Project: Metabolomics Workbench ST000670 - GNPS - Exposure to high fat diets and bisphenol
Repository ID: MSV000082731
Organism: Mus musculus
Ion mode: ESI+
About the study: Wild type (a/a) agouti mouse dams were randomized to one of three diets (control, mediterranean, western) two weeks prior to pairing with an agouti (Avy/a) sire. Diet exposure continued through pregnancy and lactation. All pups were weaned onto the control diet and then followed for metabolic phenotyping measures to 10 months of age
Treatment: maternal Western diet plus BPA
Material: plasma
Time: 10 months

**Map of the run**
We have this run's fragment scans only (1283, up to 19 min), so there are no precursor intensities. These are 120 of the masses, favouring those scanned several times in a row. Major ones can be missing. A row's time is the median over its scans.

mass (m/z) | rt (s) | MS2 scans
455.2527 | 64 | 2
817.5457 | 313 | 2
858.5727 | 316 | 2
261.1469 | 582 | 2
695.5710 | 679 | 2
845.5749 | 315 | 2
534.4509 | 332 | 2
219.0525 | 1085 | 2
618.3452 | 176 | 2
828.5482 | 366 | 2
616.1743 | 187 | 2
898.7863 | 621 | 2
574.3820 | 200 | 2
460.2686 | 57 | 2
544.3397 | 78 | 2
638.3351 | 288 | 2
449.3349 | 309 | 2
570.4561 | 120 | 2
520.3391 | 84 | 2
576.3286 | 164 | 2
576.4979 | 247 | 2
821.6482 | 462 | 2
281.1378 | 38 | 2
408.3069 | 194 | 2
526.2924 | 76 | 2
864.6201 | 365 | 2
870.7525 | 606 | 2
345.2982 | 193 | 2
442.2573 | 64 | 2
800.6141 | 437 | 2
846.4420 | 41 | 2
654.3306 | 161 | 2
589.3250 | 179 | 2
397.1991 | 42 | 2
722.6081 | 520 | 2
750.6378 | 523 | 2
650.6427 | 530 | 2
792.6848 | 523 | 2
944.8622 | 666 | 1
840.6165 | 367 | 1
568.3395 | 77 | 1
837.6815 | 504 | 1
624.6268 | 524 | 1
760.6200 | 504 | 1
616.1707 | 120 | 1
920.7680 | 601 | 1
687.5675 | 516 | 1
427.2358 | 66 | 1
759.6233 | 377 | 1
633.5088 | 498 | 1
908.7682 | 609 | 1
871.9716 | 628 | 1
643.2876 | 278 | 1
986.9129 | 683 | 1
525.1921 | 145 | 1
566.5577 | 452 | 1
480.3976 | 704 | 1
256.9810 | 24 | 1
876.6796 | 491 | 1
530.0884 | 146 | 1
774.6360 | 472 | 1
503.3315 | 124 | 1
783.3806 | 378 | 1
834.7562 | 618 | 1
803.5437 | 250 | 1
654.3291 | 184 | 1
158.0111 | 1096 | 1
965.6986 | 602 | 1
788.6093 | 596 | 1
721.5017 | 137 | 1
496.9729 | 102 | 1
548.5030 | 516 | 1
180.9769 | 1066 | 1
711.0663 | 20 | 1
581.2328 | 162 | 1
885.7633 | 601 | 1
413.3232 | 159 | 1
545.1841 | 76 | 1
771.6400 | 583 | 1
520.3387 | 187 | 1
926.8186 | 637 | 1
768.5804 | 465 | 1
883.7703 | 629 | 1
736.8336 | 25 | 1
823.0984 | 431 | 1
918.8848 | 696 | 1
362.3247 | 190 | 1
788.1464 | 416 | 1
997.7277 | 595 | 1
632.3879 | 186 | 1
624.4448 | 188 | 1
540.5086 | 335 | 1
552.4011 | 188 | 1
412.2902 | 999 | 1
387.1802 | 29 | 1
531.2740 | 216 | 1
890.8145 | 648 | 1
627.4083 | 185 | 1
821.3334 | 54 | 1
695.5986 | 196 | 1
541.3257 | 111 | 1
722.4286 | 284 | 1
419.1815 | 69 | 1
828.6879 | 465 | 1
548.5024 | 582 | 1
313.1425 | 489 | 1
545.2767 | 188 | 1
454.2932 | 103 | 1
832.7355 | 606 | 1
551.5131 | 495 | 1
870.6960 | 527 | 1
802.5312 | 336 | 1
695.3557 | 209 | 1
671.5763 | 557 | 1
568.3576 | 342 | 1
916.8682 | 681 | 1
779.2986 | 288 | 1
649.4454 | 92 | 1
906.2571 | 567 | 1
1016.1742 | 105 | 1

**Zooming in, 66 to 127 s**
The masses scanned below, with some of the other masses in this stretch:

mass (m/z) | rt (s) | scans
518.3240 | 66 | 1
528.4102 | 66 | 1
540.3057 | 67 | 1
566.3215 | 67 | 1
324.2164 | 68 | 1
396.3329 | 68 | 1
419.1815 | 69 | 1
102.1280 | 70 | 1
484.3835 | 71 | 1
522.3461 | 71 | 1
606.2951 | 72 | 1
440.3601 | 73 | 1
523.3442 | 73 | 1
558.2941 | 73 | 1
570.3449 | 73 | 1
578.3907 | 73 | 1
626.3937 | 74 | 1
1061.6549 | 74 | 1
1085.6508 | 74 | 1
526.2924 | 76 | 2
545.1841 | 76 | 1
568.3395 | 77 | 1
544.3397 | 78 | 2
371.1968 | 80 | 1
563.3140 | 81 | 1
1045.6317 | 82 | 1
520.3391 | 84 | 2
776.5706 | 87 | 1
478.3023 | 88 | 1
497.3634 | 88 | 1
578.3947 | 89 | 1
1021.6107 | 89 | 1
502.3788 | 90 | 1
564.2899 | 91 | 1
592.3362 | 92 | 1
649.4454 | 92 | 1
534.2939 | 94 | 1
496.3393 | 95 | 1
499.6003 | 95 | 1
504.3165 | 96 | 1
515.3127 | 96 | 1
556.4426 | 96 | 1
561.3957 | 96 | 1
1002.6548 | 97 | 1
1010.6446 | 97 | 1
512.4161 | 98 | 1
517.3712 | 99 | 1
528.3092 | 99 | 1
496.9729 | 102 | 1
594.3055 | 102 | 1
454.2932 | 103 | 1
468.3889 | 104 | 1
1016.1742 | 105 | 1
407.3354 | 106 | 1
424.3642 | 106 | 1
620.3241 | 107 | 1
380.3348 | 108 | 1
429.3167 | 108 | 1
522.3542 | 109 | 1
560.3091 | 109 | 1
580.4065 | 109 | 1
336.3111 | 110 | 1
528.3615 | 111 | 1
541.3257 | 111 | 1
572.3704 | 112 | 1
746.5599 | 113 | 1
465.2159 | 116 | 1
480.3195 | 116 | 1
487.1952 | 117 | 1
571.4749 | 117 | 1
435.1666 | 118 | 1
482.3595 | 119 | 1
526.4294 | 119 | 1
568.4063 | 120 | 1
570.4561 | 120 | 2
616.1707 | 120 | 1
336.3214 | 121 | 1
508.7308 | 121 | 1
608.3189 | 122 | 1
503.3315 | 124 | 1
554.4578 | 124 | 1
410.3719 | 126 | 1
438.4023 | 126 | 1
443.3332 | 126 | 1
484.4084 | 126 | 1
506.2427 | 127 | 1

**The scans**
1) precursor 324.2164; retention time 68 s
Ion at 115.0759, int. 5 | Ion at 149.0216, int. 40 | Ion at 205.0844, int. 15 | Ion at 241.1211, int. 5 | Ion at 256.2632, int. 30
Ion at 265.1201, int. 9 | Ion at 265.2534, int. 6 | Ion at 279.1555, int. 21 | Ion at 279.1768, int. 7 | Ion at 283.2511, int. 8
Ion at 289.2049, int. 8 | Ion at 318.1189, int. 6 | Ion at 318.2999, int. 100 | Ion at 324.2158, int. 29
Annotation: Ion formula probably C18H30NO4+. This scan alone may not settle the call. Much of the strong signal is not assigned to this ion.

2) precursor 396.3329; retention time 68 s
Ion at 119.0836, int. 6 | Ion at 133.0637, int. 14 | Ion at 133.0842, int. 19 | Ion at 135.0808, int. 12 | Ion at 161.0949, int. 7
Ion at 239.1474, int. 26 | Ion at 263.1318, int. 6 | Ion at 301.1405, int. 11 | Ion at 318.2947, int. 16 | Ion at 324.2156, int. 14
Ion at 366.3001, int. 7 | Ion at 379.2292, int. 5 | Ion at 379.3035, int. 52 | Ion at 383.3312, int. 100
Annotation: Ion formula probably C20H46NO6+. The call may need more than this one scan.

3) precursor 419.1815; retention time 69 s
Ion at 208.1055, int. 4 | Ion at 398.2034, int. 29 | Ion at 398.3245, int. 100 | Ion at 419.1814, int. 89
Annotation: Ion formula probably C24H28NaO5+. Much of the strong signal is not assigned to this ion.

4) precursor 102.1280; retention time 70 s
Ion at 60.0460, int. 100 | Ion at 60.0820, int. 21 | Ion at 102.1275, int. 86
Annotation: Ion formula probably C6H16N+.

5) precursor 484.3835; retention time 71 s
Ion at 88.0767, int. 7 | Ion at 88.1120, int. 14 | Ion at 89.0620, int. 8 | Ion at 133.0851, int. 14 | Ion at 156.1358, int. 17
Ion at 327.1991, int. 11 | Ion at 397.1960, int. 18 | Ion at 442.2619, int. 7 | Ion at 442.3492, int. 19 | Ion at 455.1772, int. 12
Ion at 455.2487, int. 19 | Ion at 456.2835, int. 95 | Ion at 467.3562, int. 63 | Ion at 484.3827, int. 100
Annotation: Ion formula probably C24H54NO8+. This scan alone may not settle the call.

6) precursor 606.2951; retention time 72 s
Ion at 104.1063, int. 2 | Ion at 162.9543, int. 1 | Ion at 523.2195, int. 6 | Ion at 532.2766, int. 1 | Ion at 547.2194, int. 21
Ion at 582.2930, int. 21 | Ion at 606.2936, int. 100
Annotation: Ion formula probably C30H50KNO7P+. Another ion of the same compound would help confirm this. Estimated probability 0.60.
Peaks:
- 104.1063 C5H14NO+
- 162.9543 C2H5KO4P+
- 523.2195 C25H41KO7P+ (loss of C5H9N)
- 547.2194 C27H41KO7P+ (loss of C3H9N)
- 606.2936 C30H50KNO7P+ (precursor)

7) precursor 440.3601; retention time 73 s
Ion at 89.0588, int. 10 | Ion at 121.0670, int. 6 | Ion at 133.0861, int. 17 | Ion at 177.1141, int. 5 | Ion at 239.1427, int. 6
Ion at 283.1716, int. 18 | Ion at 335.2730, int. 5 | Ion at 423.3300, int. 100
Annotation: [M+NH4]+ of C22H46O7; a weak lead is CCCCCCCCCCOCCOCCOCCOCCOCCOCCO or something close to it. Estimated probability 0.58. Likely class: Organooxygen compounds.
Peaks:
- 89.0588 C4H9O2+
- 133.0861 C6H13O3+
- 423.3300 C22H47O7+ (loss of NH3)

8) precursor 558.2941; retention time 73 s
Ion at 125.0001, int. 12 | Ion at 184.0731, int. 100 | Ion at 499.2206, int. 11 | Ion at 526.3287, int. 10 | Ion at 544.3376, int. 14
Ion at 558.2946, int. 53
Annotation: A weak lead: LPC 18:2, C26H50NO7P, [M+K]+. Estimated probability 0.60.
Peaks:
- 499.2206 C23H41KO7P+ (loss of C3H9N)
- 558.2946 C26H50KNO7P+ (precursor)

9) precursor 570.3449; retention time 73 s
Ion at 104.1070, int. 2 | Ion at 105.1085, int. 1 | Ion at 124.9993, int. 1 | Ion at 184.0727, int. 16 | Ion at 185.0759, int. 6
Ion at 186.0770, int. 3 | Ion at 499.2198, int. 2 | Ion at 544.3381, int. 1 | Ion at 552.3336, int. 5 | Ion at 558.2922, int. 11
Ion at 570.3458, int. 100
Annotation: Composition C30H51NO7P+; not identified further. The selected precursor is its M+2 isotope peak.

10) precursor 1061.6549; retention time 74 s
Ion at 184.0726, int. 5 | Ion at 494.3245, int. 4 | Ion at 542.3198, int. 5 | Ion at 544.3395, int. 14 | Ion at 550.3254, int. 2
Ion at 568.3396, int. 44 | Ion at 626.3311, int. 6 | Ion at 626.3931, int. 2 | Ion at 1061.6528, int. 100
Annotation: Composition C52H100N2NaO14P2+; not identified further. Another ion of the same compound would help confirm this.

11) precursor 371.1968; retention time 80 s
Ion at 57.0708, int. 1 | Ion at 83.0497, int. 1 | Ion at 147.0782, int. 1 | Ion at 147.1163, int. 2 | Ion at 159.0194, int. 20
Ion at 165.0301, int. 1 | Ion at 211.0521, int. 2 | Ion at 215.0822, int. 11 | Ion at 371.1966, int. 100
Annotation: Likely metal adduct ion. Estimated probability 0.51.

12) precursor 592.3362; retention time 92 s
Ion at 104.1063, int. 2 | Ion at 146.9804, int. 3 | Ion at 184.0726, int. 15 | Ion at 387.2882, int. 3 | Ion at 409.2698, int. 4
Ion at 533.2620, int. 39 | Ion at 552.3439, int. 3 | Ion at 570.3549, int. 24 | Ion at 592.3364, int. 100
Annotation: A weak lead: LPC 22:5, C30H52NO7P, [M+Na]+. Estimated probability 0.66.
Peaks:
- 104.1063 C5H14NO+
- 146.9804 C2H5NaO4P+
- 533.2620 C27H43NaO7P+ (loss of C3H9N)
- 592.3364 C30H52NNaO7P+ (precursor)

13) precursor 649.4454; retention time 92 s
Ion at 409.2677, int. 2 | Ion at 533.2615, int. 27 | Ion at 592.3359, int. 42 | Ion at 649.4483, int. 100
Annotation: Ion formula probably C32H66NaO11+. Another ion of the same compound would help confirm this.

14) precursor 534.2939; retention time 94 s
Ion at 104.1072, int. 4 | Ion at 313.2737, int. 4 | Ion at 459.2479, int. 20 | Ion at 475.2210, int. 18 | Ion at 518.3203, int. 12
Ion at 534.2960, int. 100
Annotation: A weak lead: LPC 16:0, C24H50NO7P, [M+K]+. Estimated probability 0.51.
Peaks:
- 104.1072 C5H14NO+
- 313.2737 C19H37O3+
- 475.2210 C21H41KO7P+ (loss of C3H9N)
- 534.2960 C24H50KNO7P+ (precursor)

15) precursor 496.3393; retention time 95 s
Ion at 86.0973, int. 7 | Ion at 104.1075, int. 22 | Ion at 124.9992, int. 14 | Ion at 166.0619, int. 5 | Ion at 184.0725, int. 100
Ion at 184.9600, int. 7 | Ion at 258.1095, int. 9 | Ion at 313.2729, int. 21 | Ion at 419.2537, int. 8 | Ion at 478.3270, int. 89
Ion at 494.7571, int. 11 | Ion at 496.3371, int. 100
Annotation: Appears at about the same time as scan 14, and together they fit one molecule, C24H50NO7P, as [M+K]+ there and [M+H]+ here. LPC 16:0, C24H50NO7P, [M+H]+; lysophosphatidylcholine by its class-specific fragments.
Peaks:
- 104.1075 C5H14NO+
- 124.9992 C2H6O4P+
- 166.0619 C5H13NO3P+
- 184.0725 C5H15NO4P+
- 258.1095 C8H21NO6P+
- 313.2729 C19H37O3+ (loss of C5H14NO4P)
- 419.2537 C21H40O6P+
- 478.3270 C24H49NO6P+ (loss of H2O)
- 496.3371 C24H51NO7P+ (precursor)

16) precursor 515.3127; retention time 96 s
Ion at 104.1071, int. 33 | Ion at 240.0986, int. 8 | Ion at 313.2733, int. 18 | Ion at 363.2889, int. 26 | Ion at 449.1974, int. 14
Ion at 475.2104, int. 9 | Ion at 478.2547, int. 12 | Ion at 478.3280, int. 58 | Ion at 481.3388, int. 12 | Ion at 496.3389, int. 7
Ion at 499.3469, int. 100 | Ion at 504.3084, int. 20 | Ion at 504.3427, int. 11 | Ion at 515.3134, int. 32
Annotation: Fragments with one fitting formula: 104.1071 C5H14NO+.

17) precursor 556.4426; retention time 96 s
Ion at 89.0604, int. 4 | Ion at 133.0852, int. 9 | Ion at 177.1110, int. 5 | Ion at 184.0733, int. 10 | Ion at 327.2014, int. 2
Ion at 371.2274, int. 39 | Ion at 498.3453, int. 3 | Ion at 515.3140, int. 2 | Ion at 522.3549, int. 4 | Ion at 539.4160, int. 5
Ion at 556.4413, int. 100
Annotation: [M+NH4]+ of C28H58O9; a weak lead is Octaethylene glycol monododecyl ether, CCCCCCCCCCCCOCCOCCOCCOCCOCCOCCOCCOCCO or something close to it. Estimated probability 0.61. Likely class: Organooxygen compounds.
Peaks:
- 89.0604 C4H9O2+
- 133.0852 C6H13O3+
- 177.1110 C8H17O4+
- 327.2014 C14H31O8+
- 371.2274 C16H35O9+ (loss of C12H27N)
- 539.4160 C28H59O9+ (loss of NH3)
- 556.4413 C28H62NO9+ (precursor)

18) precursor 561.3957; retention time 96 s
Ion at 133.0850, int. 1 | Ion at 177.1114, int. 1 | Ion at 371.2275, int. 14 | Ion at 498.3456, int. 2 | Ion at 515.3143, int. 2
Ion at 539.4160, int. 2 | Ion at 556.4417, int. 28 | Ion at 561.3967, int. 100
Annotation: Elutes with scan 17, and together they fit one molecule, C28H58O9, as [M+NH4]+ there and [M+Na]+ here. That would make the ion C28H58NaO9+.

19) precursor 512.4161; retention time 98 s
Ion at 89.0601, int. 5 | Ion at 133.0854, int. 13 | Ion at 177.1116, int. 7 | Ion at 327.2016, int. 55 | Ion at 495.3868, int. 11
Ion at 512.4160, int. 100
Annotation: Likely formula C26H54O8 ([M+NH4]+, ion C26H58NO8+). Estimated probability 0.97. Likely class: Organooxygen compounds.
Possible structures for C26H54O8 [M+NH4]+ (probability):
- Dodecylheptaglycol, CCCCCCCCCCCCOCCOCCOCCOCCOCCOCCOCCO: 0.18
- CCCCCCCCCCC(C)OCCOCCOCCOCCOCCOCCOCCO (in silico): 0.07
- CCCCCCCC(CCCC)OCCOCCOCCOCCOCCOCCOCCO: 0.06
- other: 0.69
Peaks:
- 89.0601 C4H9O2+
- 133.0854 C6H13O3+
- 177.1116 C8H17O4+
- 327.2016 C14H31O8+ (loss of C12H27N)
- 495.3868 C26H55O8+ (loss of NH3)
- 512.4160 C26H58NO8+ (precursor)

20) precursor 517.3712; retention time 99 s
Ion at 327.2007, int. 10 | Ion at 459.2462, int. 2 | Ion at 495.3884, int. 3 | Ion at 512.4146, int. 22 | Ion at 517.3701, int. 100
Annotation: Comes out with scan 19, and the two masses fit one molecule, C26H54O8, as [M+NH4]+ there and [M+Na]+ here. The ion is then C26H54NaO8+.

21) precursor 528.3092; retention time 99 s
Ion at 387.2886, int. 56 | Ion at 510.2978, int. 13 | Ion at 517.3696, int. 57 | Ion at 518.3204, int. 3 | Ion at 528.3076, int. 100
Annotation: Level 3: LPE 22:5 | C27H46NO7P | [M+H]+.
Peaks:
- 387.2886 C25H39O3+ (loss of C2H8NO4P)
- 510.2978 C27H45NO6P+ (loss of H2O)
- 528.3076 C27H47NO7P+ (precursor)

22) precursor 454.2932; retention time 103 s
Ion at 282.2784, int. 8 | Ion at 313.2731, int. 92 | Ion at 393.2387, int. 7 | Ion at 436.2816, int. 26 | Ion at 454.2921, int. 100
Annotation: Lipid: LPE 16:0 (C21H44NO7P, [M+H]+).
Peaks:
- 282.2784 C18H36NO+ (loss of C3H9O6P)
- 313.2731 C19H37O3+ (loss of C2H8NO4P)
- 393.2387 C19H38O6P+ (loss of C2H7NO)
- 436.2816 C21H43NO6P+ (loss of H2O)
- 454.2921 C21H45NO7P+ (precursor)

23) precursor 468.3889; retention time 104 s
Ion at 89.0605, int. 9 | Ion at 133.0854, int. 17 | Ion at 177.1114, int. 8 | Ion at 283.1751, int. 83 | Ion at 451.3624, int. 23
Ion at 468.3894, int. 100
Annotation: Likely formula C24H50O7 ([M+NH4]+, ion C24H54NO7+). Estimated probability 0.98. Likely class: Organooxygen compounds.
Possible structures for C24H50O7 [M+NH4]+ (probability):
- Hexaethylene glycol monododecyl ether, CCCCCCCCCCCCOCCOCCOCCOCCOCCOCCO: 0.45
- CCCCCCCCCCC(C)OCCOCCOCCOCCOCCOCCO (in silico): 0.04
- CCCCCCCC(CCCC)OCCOCCOCCOCCOCCOCCO: 0.03
- other: 0.48
Peaks:
- 283.1751 C12H27O7+ (loss of C12H27N)
- 451.3624 C24H51O7+ (loss of NH3)
- 468.3894 C24H54NO7+ (precursor)

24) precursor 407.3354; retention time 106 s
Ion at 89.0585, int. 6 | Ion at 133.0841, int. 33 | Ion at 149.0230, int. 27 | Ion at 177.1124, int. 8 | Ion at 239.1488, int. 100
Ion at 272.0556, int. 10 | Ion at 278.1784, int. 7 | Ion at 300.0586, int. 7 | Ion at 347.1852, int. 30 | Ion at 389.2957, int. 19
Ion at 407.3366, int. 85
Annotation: Ion formula probably C22H47O6+. This scan alone may not settle the call.

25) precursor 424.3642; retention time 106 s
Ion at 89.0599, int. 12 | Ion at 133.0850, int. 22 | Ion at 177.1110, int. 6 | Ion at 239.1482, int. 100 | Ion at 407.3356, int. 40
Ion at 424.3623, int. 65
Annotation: [M+NH4]+ of C22H46O6; probably Laureth-5, CCCCCCCCCCCCOCCOCCOCCOCCOCCO or a near isomer. Estimated probability 0.78. Likely class: Organooxygen compounds.
Peaks:
- 239.1482 C10H23O6+ (loss of C12H27N)
- 407.3356 C22H47O6+ (loss of NH3)
- 424.3623 C22H50NO6+ (precursor)

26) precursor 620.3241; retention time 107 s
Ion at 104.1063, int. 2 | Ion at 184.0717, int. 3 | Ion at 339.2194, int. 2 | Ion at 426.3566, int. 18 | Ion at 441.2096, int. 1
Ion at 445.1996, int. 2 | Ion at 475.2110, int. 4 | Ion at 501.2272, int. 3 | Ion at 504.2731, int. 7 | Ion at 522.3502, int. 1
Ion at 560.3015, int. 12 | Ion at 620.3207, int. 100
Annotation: Losses from the precursor: C2H4O2 to 560.3015. Fragments with one fitting formula: 104.1063 C5H14NO+.

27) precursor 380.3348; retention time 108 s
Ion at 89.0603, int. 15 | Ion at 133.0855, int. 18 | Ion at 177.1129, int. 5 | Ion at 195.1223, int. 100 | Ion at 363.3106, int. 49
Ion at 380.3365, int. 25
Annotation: [M+NH4]+ of C20H42O5; probably 3,6,9,12-Tetraoxatetracosan-1-ol, CCCCCCCCCCCCOCCOCCOCCOCCO or a near isomer. Estimated probability 0.79. Likely class: Organooxygen compounds.
Peaks:
- 195.1223 C8H19O5+ (loss of C12H27N)
- 363.3106 C20H43O5+ (loss of NH3)
- 380.3365 C20H46NO5+ (precursor)

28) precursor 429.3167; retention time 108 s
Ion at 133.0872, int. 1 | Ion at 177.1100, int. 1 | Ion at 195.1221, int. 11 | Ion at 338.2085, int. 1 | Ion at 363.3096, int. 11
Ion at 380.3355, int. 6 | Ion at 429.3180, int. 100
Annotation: Comes out with scan 25, and the two masses fit one molecule, C22H46O6, as [M+NH4]+ there and [M+Na]+ here. [M+Na]+ of C22H46O6; a weak lead is Laureth-5, CCCCCCCCCCCCOCCOCCOCCOCCOCCO or something close to it. Estimated probability 0.69. Likely class: Organooxygen compounds. Another ion of the same compound would help confirm this.
Peaks:
- 195.1221 C8H19O5+
- 363.3096 C20H43O5+ (loss of C2H3NaO)
- 429.3180 C22H46NaO6+ (precursor)

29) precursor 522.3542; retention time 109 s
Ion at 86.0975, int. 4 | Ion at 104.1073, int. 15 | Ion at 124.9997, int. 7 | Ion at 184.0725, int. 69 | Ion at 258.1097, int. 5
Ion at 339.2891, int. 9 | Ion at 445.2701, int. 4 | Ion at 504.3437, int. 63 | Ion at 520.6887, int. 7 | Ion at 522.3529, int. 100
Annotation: LPC 18:1, C26H52NO7P, [M+H]+; lysophosphatidylcholine by its class-specific fragments.
Peaks:
- 104.1073 C5H14NO+
- 124.9997 C2H6O4P+
- 184.0725 C5H15NO4P+
- 339.2891 C21H39O3+ (loss of C5H14NO4P)
- 445.2701 C23H42O6P+
- 504.3437 C26H51NO6P+ (loss of H2O)
- 522.3529 C26H53NO7P+ (precursor)

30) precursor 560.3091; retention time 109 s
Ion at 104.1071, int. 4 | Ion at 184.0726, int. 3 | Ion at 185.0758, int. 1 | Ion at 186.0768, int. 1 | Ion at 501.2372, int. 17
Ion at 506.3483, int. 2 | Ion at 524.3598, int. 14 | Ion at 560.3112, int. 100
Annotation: Appears at about the same time as scan 29, and together they fit one molecule, C26H52NO7P, as [M+H]+ there and [M+K]+ here. Likely the lipid LPC 18:1 (C26H52NO7P, [M+K]+). This scan alone may not settle the call. Estimated probability 0.78.
Peaks:
- 104.1071 C5H14NO+
- 501.2372 C23H43KO7P+ (loss of C3H9N)
- 560.3112 C26H52KNO7P+ (precursor)

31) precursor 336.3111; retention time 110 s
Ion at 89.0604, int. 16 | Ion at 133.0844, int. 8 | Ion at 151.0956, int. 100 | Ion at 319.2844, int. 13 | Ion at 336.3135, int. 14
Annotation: [M+NH4]+ of C18H38O4; a weak lead is Triethylene Glycol Monododecyl Ether, CCCCCCCCCCCCOCCOCCOCCO or something close to it. Estimated probability 0.70. Likely class: Organooxygen compounds.
Peaks:
- 151.0956 C6H15O4+ (loss of C12H27N)
- 319.2844 C18H39O4+ (loss of NH3)
- 336.3135 C18H42NO4+ (precursor)

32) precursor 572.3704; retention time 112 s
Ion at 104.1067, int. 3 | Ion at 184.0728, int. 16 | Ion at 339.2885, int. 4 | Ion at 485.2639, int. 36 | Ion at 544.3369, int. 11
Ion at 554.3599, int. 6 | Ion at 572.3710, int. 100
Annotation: Likely formula C30H54NO7P ([M+H]+, ion C30H55NO7P+). Estimated probability 0.86. Likely class: Glycerophospholipids.
Peaks:
- 104.1067 C5H14NO+
- 184.0728 C5H15NO4P+
- 339.2885 C21H39O3+
- 485.2639 C25H42O7P+ (loss of C5H13N)
- 544.3369 C28H51NO7P+ (loss of C2H4)
- 554.3599 C30H53NO6P+ (loss of H2O)
- 572.3710 C30H55NO7P+ (precursor)

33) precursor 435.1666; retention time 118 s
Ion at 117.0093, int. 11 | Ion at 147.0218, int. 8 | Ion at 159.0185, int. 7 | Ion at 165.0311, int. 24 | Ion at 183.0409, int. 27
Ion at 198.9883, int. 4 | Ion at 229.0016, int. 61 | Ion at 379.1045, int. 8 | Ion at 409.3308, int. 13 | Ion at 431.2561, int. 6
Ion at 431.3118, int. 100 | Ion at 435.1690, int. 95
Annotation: Ion formula probably C24H29NaO4P+. Possibly formed in the source.

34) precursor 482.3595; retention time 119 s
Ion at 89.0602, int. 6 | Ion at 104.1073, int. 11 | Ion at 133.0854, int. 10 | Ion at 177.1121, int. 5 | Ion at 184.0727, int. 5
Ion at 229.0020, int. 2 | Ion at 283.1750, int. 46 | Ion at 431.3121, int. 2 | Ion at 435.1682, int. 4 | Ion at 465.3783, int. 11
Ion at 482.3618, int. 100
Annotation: Ion formula probably C24H53NO6P+.

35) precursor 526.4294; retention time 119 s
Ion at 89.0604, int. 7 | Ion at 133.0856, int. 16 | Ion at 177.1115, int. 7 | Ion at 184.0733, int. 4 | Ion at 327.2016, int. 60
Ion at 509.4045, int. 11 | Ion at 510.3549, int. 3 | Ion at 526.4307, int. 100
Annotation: Likely formula C27H56O8 ([M+NH4]+, ion C27H60NO8+). Estimated probability 0.91. Likely class: Organooxygen compounds.
Peaks:
- 327.2016 C14H31O8+ (loss of C13H29N)
- 509.4045 C27H57O8+ (loss of NH3)
- 526.4307 C27H60NO8+ (precursor)

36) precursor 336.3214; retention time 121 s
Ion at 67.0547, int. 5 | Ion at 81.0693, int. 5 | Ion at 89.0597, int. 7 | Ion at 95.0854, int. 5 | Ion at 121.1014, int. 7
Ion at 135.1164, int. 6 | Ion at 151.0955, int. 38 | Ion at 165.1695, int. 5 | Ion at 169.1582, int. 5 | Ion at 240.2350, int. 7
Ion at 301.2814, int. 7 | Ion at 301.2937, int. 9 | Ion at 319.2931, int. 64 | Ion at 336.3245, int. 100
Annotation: Losses from the precursor: NH3 to 319.2931. Fragments with one fitting formula: 135.1164 C10H15+, 121.1014 C9H13+, 95.0854 C7H11+, 89.0597 C4H9O2+, 81.0693 C6H9+, 67.0547 C5H7+.

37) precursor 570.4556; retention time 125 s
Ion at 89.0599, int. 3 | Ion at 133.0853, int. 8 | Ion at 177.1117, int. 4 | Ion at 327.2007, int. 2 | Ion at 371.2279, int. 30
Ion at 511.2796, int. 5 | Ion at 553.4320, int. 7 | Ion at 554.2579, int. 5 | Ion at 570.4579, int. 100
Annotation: Likely formula C29H60O9 ([M+NH4]+, ion C29H64NO9+). Estimated probability 0.95. Likely class: Organooxygen compounds.
Possible structures for C29H60O9 [M+NH4]+ (probability):
- CCCCCCCCCCCC(C)OCCOCCOCCOCCOCCOCCOCCOCCO: 0.23
- CCCCCCCCCCCCCOCCOCCOCCOCCOCCOCCOCCOCCO: 0.06
- CCCCCCC(CCCCCC)OCCOCCOCCOCCOCCOCCOCCOCCO (in silico): 0.03
- other: 0.68
Peaks:
- 89.0599 C4H9O2+
- 133.0853 C6H13O3+
- 177.1117 C8H17O4+
- 327.2007 C14H31O8+
- 371.2279 C16H35O9+ (loss of C13H29N)
- 553.4320 C29H61O9+ (loss of NH3)
- 570.4579 C29H64NO9+ (precursor)

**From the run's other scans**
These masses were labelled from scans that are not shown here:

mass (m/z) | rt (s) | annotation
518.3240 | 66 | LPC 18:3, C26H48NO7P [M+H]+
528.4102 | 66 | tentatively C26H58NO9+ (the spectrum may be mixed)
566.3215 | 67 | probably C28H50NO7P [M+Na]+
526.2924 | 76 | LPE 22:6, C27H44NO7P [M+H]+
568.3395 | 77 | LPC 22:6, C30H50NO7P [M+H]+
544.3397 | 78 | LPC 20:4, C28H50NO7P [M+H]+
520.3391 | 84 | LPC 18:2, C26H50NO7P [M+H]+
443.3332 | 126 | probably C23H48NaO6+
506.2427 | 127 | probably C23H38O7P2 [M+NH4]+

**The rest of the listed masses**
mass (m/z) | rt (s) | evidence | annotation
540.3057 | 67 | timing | probably [M+Na]+ of the molecule that gives 518.3240 (LPC 18:3)
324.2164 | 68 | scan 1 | tentatively C18H30NO4+ (the spectrum may be mixed)
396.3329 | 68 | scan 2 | tentatively C20H46NO6+
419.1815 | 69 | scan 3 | tentatively C24H28NaO5+ (the spectrum may be mixed)
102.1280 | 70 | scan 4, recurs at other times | tentatively C6H16N+ (perhaps background, or a peak's tail)
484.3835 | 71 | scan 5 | tentatively C24H54NO8+
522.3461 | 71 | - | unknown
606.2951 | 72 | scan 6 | tentatively C30H50KNO7P+
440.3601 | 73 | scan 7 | tentatively CCCCCCCCCCOCCOCCOCCOCCOCCOCCO or an isomer, C22H46O7 [M+NH4]+, usually a lab contaminant
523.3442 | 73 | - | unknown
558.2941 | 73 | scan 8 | tentatively LPC 18:2, C26H50NO7P [M+K]+
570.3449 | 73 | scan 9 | perhaps an isotope peak of C30H51NO7P+
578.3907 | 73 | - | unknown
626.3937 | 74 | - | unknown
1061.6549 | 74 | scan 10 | probably C52H100N2NaO14P2+
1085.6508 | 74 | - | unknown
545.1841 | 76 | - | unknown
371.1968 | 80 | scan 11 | probably a metal adduct ion
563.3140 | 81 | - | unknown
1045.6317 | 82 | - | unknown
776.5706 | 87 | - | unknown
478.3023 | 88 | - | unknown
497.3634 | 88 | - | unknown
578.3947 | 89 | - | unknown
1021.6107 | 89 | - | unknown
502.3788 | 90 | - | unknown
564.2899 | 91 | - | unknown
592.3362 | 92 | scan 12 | tentatively LPC 22:5, C30H52NO7P [M+Na]+
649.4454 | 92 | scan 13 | tentatively C32H66NaO11+
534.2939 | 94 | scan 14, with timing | probably [M+K]+ of the molecule that gives 496.3393 (LPC 16:0)
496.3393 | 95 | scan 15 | LPC 16:0, C24H50NO7P [M+H]+
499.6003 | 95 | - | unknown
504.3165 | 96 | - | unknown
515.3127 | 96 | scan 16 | unknown
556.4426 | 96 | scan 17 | tentatively Octaethylene glycol monododecyl ether or an isomer, C28H58O9 [M+NH4]+, usually a lab contaminant
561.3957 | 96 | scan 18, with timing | probably [M+Na]+ of the molecule that gives 556.4426 (tentatively Octaethylene glycol monododecyl ether or an isomer), usually a lab contaminant
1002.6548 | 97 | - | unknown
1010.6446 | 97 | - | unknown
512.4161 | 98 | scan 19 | probably C26H54O8 [M+NH4]+
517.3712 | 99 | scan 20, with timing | probably [M+Na]+ of the molecule that gives 512.4161 (C26H54O8)
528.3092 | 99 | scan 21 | LPE 22:5, C27H46NO7P [M+H]+
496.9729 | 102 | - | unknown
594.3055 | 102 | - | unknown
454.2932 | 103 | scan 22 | LPE 16:0, C21H44NO7P [M+H]+
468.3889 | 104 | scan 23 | probably C24H50O7 [M+NH4]+
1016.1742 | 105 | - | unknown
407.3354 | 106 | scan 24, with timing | probably [M+H]+ of the molecule that gives 424.3642 (likely Laureth-5 or an isomer), usually a lab contaminant
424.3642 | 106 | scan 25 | likely Laureth-5 or an isomer, C22H46O6 [M+NH4]+, usually a lab contaminant
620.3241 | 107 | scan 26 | unknown
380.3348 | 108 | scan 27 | likely 3,6,9,12-Tetraoxatetracosan-1-ol or an isomer, C20H42O5 [M+NH4]+, usually a lab contaminant
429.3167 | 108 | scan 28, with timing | probably [M+Na]+ of the molecule that gives 424.3642 (likely Laureth-5 or an isomer), usually a lab contaminant
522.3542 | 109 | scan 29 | LPC 18:1, C26H52NO7P [M+H]+
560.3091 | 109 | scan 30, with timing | probably [M+K]+ of the molecule that gives 522.3542 (LPC 18:1)
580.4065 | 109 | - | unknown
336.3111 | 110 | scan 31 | tentatively Triethylene Glycol Monododecyl Ether or an isomer, C18H38O4 [M+NH4]+, usually a lab contaminant
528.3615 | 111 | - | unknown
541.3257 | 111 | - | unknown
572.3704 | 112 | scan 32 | probably C30H54NO7P [M+H]+
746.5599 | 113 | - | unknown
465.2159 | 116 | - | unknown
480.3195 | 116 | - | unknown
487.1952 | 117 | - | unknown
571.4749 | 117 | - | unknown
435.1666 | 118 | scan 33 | tentatively C24H29NaO4P+
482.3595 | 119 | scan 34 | tentatively C24H53NO6P+
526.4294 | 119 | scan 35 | probably C27H56O8 [M+NH4]+
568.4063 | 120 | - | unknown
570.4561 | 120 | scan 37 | probably C29H60O9 [M+NH4]+
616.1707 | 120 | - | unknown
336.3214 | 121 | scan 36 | unknown
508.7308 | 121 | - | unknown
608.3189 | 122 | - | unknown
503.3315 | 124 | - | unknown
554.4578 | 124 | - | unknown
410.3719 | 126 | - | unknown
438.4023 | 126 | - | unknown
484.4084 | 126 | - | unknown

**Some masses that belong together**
- At 66 s, 2 masses probably come from one molecule, LPC 18:3 (C26H48NO7P): 518.3240 [M+H]+ and 540.3057 [M+Na]+.
- At 95 s, 2 masses probably come from one molecule, LPC 16:0 (C24H50NO7P): 496.3393 [M+H]+ and 534.2939 [M+K]+.
- At 96 s, 2 masses probably come from one molecule, tentatively Octaethylene glycol monododecyl ether or an isomer (C28H58O9), usually a lab contaminant: 556.4426 [M+NH4]+ and 561.3957 [M+Na]+.
- At 98 s, 2 masses probably come from one molecule, C26H54O8: 512.4161 [M+NH4]+ and 517.3712 [M+Na]+.
- At 106 s, 3 masses probably come from one molecule, likely Laureth-5 or an isomer (C22H46O6), usually a lab contaminant: 424.3642 [M+NH4]+, 407.3354 [M+H]+ and 429.3167 [M+Na]+.
- At 109 s, 2 masses probably come from one molecule, LPC 18:1 (C26H52NO7P): 522.3542 [M+H]+ and 560.3091 [M+K]+.